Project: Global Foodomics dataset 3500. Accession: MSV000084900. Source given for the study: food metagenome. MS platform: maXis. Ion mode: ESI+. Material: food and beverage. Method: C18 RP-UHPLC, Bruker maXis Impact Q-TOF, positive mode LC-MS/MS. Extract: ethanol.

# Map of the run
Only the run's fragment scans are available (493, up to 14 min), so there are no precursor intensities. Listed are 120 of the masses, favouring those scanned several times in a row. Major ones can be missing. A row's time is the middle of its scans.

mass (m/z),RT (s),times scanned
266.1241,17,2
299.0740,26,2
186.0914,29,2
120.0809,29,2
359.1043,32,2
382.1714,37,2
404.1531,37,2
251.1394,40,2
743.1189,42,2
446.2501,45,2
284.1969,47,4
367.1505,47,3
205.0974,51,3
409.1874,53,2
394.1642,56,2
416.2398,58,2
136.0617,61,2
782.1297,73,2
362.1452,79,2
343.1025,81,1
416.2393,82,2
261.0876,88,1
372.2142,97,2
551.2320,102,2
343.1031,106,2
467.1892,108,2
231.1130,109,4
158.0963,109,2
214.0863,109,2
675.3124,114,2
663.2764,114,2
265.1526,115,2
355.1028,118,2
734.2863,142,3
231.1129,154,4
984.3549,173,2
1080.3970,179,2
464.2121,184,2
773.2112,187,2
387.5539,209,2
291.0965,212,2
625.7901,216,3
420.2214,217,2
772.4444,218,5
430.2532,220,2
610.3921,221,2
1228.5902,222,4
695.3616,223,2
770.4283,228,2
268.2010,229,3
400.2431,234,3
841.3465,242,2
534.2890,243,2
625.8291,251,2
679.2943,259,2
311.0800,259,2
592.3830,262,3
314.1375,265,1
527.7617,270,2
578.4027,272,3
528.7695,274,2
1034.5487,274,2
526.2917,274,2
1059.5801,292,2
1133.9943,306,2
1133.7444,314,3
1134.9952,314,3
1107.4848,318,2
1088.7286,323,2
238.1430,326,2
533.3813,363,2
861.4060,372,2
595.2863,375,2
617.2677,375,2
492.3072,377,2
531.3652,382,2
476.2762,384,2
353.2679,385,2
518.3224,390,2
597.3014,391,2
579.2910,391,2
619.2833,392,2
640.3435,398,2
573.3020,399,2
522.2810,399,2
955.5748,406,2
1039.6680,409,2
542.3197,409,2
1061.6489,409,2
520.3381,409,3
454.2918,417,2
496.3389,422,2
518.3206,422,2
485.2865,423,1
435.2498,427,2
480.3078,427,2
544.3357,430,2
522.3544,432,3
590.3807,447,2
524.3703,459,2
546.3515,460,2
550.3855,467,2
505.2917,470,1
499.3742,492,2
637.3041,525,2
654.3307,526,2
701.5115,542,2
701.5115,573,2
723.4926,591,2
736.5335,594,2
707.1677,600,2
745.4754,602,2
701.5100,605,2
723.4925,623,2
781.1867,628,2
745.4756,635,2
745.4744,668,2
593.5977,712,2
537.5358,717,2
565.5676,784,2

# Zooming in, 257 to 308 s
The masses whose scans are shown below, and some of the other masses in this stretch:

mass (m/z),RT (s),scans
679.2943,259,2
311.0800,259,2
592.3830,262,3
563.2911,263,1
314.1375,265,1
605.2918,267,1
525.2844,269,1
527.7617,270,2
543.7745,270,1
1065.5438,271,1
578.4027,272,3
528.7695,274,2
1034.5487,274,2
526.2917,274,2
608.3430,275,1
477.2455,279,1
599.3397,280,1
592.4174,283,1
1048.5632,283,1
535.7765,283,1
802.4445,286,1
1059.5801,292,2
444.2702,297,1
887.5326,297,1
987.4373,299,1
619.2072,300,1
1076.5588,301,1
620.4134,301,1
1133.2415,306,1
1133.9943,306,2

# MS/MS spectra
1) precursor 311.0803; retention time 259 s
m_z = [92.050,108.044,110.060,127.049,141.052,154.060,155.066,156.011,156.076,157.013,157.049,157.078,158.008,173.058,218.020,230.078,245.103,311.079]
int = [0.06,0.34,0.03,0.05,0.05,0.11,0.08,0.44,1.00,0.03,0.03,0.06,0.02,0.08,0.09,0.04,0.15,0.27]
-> [M+H]+ of C12H14N4O4S, probably Sulfadimethoxine, COc1cc(NS(=O)(=O)c2ccc(N)cc2)nc(OC)n1. (p = 0.79).
Peaks:
- m/z 311.079 C12H15N4O4S+ (precursor)
- m/z 245.103 C12H13N4O2+ (H2O2S lost)
- m/z 156.076 C6H10N3O2+ from *Nc1cc(OC)nc(OC)n1
- m/z 156.011 C6H6NO2S+ from *S(=O)(=O)c1ccc(N)cc1
- m/z 127.049 C5H7N2O2+
- m/z 108.044 C6H6NO+
- m/z 92.050 C6H6N+ from *c1ccc(N)cc1
Ranked candidates for C12H14N4O4S [M+H]+:
- 0.79 Sulfadimethoxine, COc1cc(NS(=O)(=O)c2ccc(N)cc2)nc(OC)n1
- 0.09 sulphamoprine, COc1cc(OC)nc(NS(=O)(=O)c2ccc(N)cc2)n1
- 0.05 Sulfadoxine, COc1ncnc(NS(=O)(=O)c2ccc(N)cc2)c1OC
- 0.07 none of these

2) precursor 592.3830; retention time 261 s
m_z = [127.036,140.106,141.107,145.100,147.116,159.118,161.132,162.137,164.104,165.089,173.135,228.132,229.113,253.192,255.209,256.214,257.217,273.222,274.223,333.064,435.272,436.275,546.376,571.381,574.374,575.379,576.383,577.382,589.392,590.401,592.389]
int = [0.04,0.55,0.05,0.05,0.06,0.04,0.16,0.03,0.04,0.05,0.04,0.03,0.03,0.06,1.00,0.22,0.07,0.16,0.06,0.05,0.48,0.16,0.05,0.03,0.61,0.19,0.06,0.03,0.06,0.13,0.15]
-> Likely formula C33H53NO8 ([M+H]+, ion C33H54NO8+). (p = 0.88).
Peaks:
- m/z 592.389 C33H54NO8+ (precursor)
- m/z 574.374 C33H52NO7+ (H2O lost)
- m/z 546.376 C32H52NO6+ (CH2O2 lost)
- m/z 435.272 C25H39O6+
- m/z 273.222 C19H29O+
- m/z 255.209 C19H27+
- m/z 161.132 C12H17+
- m/z 147.116 C11H15+
- m/z 145.100 C11H13+
- m/z 140.106 C8H14NO+

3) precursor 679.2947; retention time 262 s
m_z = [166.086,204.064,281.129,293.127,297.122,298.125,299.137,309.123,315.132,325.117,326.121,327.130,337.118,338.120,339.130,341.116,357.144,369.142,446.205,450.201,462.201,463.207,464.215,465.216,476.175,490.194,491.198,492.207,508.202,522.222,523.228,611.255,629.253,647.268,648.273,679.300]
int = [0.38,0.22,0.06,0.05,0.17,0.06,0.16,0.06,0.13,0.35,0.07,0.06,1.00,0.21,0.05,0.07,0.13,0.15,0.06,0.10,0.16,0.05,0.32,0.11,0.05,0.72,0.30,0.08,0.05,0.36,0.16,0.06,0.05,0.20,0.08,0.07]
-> [M+H]+ of C35H42N4O10; best candidate, uncertain: Hv-NCC-1, COC(=O)C1C(=O)c2c([nH]c(Cc3[nH]c(C=O)c(C)c3CCO)c2C)C1c1[nH]c(CC2NC(=O)C(C(O)CO)=C2C)c(C)c1CCC(=O)O. (p = 0.69).
Peaks:
- m/z 679.300 C35H43N4O10+ (precursor)
- m/z 647.268 C34H39N4O9+ (CH4O lost)
- m/z 523.228 C25H35N2O10+
- m/z 522.222 C28H32N3O7+
- m/z 462.201 C26H28N3O5+
- m/z 450.201 C25H28N3O5+
- m/z 369.142 C20H21N2O5+
- m/z 357.144 C19H21N2O5+
- m/z 341.116 C23H17O3+
- m/z 337.118 C19H17N2O4+
- m/z 325.117 C18H17N2O4+
- m/z 315.132 C17H19N2O4+
- m/z 309.123 C18H17N2O3+
- m/z 299.137 C17H19N2O3+
- m/z 297.122 C17H17N2O3+
- m/z 293.127 C18H17N2O2+
- m/z 281.129 C17H17N2O2+
- m/z 204.064 C11H10NO3+
- m/z 166.086 C9H12NO2+
Ranked candidates for C35H42N4O10 [M+H]+:
- 0.69 Hv-NCC-1, COC(=O)C1C(=O)c2c([nH]c(Cc3[nH]c(C=O)c(C)c3CCO)c2C)C1c1[nH]c(CC2NC(=O)C(C(O)CO)=C2C)c(C)c1CCC(=O)O
- 0.31 none of these

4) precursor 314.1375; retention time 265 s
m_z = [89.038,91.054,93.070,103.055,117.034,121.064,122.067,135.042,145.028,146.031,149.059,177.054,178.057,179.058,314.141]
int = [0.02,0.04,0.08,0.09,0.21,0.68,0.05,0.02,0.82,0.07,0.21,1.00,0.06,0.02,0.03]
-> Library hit: feruloyltyramine; C18H19NO4; [M+H]+; COc1cc(C=CC(=O)NCCc2ccc(O)cc2)ccc1O.
Peaks:
- m/z 314.141 C18H20NO4+ (precursor)
- m/z 177.054 C10H9O3+ feruloyl acylium
- m/z 149.059 C9H9O2+ from *C=Cc1ccc(O)c(OC)c1
- m/z 145.028 C9H5O2+
- m/z 121.064 C8H9O+ from *CCc1ccc(O)cc1
- m/z 117.034 C8H5O+
- m/z 103.055 C8H7+
- m/z 93.070 C7H9+
- m/z 91.054 C7H7+ benzyl/tropylium
- m/z 89.038 C7H5+

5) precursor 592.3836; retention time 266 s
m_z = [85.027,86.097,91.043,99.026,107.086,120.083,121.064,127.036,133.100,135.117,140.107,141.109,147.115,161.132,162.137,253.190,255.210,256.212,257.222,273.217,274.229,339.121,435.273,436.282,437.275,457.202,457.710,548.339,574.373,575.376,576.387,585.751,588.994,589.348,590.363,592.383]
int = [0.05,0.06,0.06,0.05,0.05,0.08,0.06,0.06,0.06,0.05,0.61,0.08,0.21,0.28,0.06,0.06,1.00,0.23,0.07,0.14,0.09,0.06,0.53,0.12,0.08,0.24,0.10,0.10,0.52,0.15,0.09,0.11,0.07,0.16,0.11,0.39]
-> Likely formula C33H53NO8 ([M+H]+, ion C33H54NO8+). (p = 0.90). Class: Steroids and steroid derivatives.
Peaks:
- m/z 592.383 C33H54NO8+ (precursor)
- m/z 574.373 C33H52NO7+ (H2O lost)
- m/z 436.282 C25H40O6+•
- m/z 435.273 C25H39O6+
- m/z 255.210 C19H27+
- m/z 161.132 C12H17+
- m/z 140.107 C8H14NO+
- m/z 135.117 C10H15+
- m/z 133.100 C10H13+
- m/z 121.064 C8H9O+
- m/z 107.086 C8H11+
- m/z 86.097 C5H12N+
- m/z 85.027 C4H5O2+
Ranked candidates for C33H53NO8 [M+H]+:
- 0.11 CC1CNC2(OC3CC4C5CCC6CC(OC7OC(CO)C(O)C(O)C7O)CCC6(C)C5CCC4(C)C3C2C)C(=O)C1 (in silico)
- 0.04 CC1CN=C(C(C)C2CCC3C4CC(O)C5CC(OC6OC(CO)C(O)C(O)C6O)CCC5(C)C4CCC23C)CC1=O (in silico)
- 0.85 none of these

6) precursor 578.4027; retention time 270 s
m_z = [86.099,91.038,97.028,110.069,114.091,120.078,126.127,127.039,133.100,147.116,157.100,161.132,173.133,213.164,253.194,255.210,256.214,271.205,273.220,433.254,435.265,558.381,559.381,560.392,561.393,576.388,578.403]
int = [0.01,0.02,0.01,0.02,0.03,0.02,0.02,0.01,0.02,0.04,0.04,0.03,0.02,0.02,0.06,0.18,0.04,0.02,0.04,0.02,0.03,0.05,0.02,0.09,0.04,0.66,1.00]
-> Composition C33H56NO7+; not identified further.

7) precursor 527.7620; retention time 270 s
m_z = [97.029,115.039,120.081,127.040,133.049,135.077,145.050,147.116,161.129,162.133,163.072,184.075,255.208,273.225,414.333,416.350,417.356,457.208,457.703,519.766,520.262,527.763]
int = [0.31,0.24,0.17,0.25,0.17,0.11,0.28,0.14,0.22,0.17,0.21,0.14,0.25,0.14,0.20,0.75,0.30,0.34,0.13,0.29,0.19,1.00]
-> Fragments with one fitting formula: 147.116 C11H15+, 120.081 C8H10N+, 115.039 C5H7O3+, 97.029 C5H5O2+. Often a marker: 120.081 (phenylalanine immonium); isomers are possible. No confident formula. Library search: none.

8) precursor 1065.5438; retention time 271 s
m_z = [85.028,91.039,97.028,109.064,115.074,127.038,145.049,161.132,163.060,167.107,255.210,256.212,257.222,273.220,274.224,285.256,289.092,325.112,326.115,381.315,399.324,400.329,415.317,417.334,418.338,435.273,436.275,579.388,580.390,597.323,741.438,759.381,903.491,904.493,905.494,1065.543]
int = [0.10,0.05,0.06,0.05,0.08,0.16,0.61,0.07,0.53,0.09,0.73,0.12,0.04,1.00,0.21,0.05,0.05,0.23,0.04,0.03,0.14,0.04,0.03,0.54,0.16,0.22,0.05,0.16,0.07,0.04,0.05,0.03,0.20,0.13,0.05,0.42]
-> Composition C51H85O23+; not identified further. (p = 1.00).
Peaks:
- m/z 1065.543 C51H85O23+ (precursor)
- m/z 903.491 C45H75O18+
- m/z 741.438 C39H65O13+
- m/z 597.323 C31H49O11+
- m/z 435.273 C25H39O6+
- m/z 417.334 C27H45O3+
- m/z 399.324 C27H43O2+
- m/z 325.112 C12H21O10+
- m/z 289.092 C12H17O8+
- m/z 285.256 C21H33+
- m/z 273.220 C19H29O+
- m/z 255.210 C19H27+
- m/z 167.107 C10H15O2+
- m/z 163.060 C6H11O5+
- m/z 161.132 C12H17+
- m/z 145.049 C6H9O4+
- m/z 127.038 C6H7O3+
- m/z 109.064 C7H9O+
- m/z 97.028 C5H5O2+
- m/z 91.039 C3H7O3+
- m/z 85.028 C4H5O2+

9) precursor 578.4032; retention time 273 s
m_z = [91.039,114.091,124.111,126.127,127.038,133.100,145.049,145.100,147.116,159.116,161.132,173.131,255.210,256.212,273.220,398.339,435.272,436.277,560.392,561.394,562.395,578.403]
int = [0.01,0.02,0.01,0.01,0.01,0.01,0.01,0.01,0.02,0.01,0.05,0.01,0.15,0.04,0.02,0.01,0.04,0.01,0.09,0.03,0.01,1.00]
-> [M+H]+ of C33H55NO7; probably CC1CCC2(NC1)OC1CC3C4CCC5CC(OC6OC(CO)C(O)C(O)C6O)CCC5(C)C4CCC3(C)C1C2C or a near isomer. (p = 0.71).
Peaks:
- m/z 578.403 C33H56NO7+ (precursor)
- m/z 560.392 C33H54NO6+ (H2O lost)
- m/z 435.272 C25H39O6+
- m/z 273.220 C19H29O+
- m/z 255.210 C19H27+
- m/z 161.132 C12H17+
- m/z 159.116 C12H15+
- m/z 147.116 C11H15+
- m/z 145.100 C11H13+
- m/z 126.127 C8H16N+
- m/z 124.111 C8H14N+
- m/z 114.091 C6H12NO+
- m/z 91.039 C3H7O3+

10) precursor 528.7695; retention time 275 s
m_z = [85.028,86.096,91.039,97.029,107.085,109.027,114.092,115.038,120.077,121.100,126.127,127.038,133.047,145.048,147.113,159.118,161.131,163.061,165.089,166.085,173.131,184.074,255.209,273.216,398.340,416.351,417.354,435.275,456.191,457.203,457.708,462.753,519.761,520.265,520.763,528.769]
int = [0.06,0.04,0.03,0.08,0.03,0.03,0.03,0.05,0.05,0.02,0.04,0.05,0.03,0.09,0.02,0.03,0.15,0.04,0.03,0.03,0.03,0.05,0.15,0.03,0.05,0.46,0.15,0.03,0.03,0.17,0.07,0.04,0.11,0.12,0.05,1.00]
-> Fragments with one fitting formula: 126.127 C8H16N+, 114.092 C6H12NO+, 107.085 C8H11+, 97.029 C5H5O2+, 91.039 C3H7O3+, 86.096 C5H12N+, 85.028 C4H5O2+. No confident formula. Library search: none.

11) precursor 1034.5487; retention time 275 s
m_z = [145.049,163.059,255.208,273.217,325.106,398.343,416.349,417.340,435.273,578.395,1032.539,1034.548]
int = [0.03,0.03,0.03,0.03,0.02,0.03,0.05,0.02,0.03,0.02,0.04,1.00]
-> [M+H]+ of C50H83NO21; probably Tomatine, CC1CCC2(NC1)OC1CC3C4CCC5CC(OC6OC(CO)C(OC7OC(CO)C(O)C(OC8OCC(O)C(O)C8O)C7OC7OC(CO)C(O)C(O)C7O)C(O)C6O)CCC5(C)C4CCC3(C)C1C2C or a near isomer. (p = 0.85). Class: Steroids and steroid derivatives.
Peaks:
- m/z 1034.548 C50H84NO21+ (precursor)
- m/z 578.395 C37H54O5+•
- m/z 435.273 C25H39O6+
- m/z 417.340 C30H43N+•
- m/z 398.343 C27H44NO+
- m/z 325.106 C19H17O5+
- m/z 145.049 C6H9O4+

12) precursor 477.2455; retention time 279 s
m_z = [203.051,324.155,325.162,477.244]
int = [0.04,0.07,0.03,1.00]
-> Tentative composition C24H38NaO8+. (p = 0.84).
Peaks:
- m/z 477.244 C24H38NaO8+ (precursor)
- m/z 325.162 C15H26NaO6+
- m/z 203.051 C6H12NaO6+

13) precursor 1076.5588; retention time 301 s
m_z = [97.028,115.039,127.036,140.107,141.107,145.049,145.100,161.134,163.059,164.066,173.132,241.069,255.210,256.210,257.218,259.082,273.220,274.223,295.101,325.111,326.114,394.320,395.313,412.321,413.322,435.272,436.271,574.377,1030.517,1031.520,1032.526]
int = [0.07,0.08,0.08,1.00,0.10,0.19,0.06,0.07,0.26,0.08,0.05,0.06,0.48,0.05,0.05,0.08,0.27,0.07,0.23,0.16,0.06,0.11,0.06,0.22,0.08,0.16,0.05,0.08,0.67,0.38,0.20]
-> Tentative composition C52H86NO22+. (p = 0.67).
Peaks:
- m/z 1030.517 C50H80NO21+ (C2H6O lost)
- m/z 436.271 C24H38NO6+
- m/z 435.272 C25H39O6+
- m/z 412.321 C27H42NO2+
- m/z 395.313 C24H43O4+
- m/z 325.111 C12H21O10+
- m/z 295.101 C11H19O9+
- m/z 273.220 C19H29O+
- m/z 259.082 C11H15O7+
- m/z 255.210 C19H27+
- m/z 241.069 C11H13O6+
- m/z 173.132 C13H17+
- m/z 145.049 C6H9O4+
- m/z 115.039 C5H7O3+
- m/z 97.028 C5H5O2+

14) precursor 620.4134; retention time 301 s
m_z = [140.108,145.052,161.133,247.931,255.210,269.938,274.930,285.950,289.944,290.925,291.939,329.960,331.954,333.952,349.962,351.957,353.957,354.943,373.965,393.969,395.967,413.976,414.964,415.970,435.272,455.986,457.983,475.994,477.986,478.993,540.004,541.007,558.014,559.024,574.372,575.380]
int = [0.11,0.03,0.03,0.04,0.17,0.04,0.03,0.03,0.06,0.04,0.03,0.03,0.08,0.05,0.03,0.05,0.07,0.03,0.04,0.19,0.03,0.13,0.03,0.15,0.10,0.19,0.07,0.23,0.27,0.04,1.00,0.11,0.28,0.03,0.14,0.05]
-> Losses from the precursor: C2H6O to 574.372. Fragments with one fitting formula: 140.108 C8H14NO+. No confident formula. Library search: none.

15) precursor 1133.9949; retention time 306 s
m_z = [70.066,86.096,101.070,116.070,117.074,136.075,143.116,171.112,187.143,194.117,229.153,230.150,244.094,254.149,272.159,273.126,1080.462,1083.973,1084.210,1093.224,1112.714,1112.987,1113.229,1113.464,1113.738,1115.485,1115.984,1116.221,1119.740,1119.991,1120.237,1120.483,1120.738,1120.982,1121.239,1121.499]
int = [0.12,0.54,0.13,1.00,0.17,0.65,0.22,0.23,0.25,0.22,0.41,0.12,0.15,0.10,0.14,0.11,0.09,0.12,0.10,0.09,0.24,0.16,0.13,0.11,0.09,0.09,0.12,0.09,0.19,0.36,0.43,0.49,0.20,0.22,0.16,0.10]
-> Losses from the precursor: H2O to 1115.984. Fragments with one fitting formula: 116.070 C5H10NO2+, 86.096 C5H12N+. Often a marker: 86.096 (leucine or isoleucine immonium); isomers are possible. No confident formula. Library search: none.

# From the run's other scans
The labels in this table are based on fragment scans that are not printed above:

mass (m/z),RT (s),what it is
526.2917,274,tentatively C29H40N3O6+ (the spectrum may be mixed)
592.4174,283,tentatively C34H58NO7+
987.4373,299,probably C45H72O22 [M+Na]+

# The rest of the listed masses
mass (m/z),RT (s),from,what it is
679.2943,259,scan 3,"tentatively Hv-NCC-1, C35H42N4O10 [M+H]+"
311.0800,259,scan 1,"likely Sulfadimethoxine, C12H14N4O4S [M+H]+, often an added standard"
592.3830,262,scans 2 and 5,probably C33H53NO8 [M+H]+
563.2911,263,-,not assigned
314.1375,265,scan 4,"putatively feruloyltyramine, C18H19NO4 [M+H]+"
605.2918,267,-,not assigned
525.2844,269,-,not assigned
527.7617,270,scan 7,not assigned
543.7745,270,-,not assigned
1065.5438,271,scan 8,C51H85O23+
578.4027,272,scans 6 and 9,"likely CC1CCC2(NC1)OC1CC3C4CCC5CC(OC6OC(CO)C(O)C(O)C6O)CCC5(C)C4CCC3(C)C1C2C or an isomer, C33H55NO7 [M+H]+"
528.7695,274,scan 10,not assigned
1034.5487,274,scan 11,"likely Tomatine or an isomer, C50H83NO21 [M+H]+"
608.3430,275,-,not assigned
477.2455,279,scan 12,tentatively C24H38NaO8+
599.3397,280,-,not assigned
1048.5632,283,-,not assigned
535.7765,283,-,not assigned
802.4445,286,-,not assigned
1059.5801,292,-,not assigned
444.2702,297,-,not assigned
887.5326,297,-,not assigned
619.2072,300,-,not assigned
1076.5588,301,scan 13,tentatively C52H86NO22+
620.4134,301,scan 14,not assigned
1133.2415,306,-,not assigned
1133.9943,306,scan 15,not assigned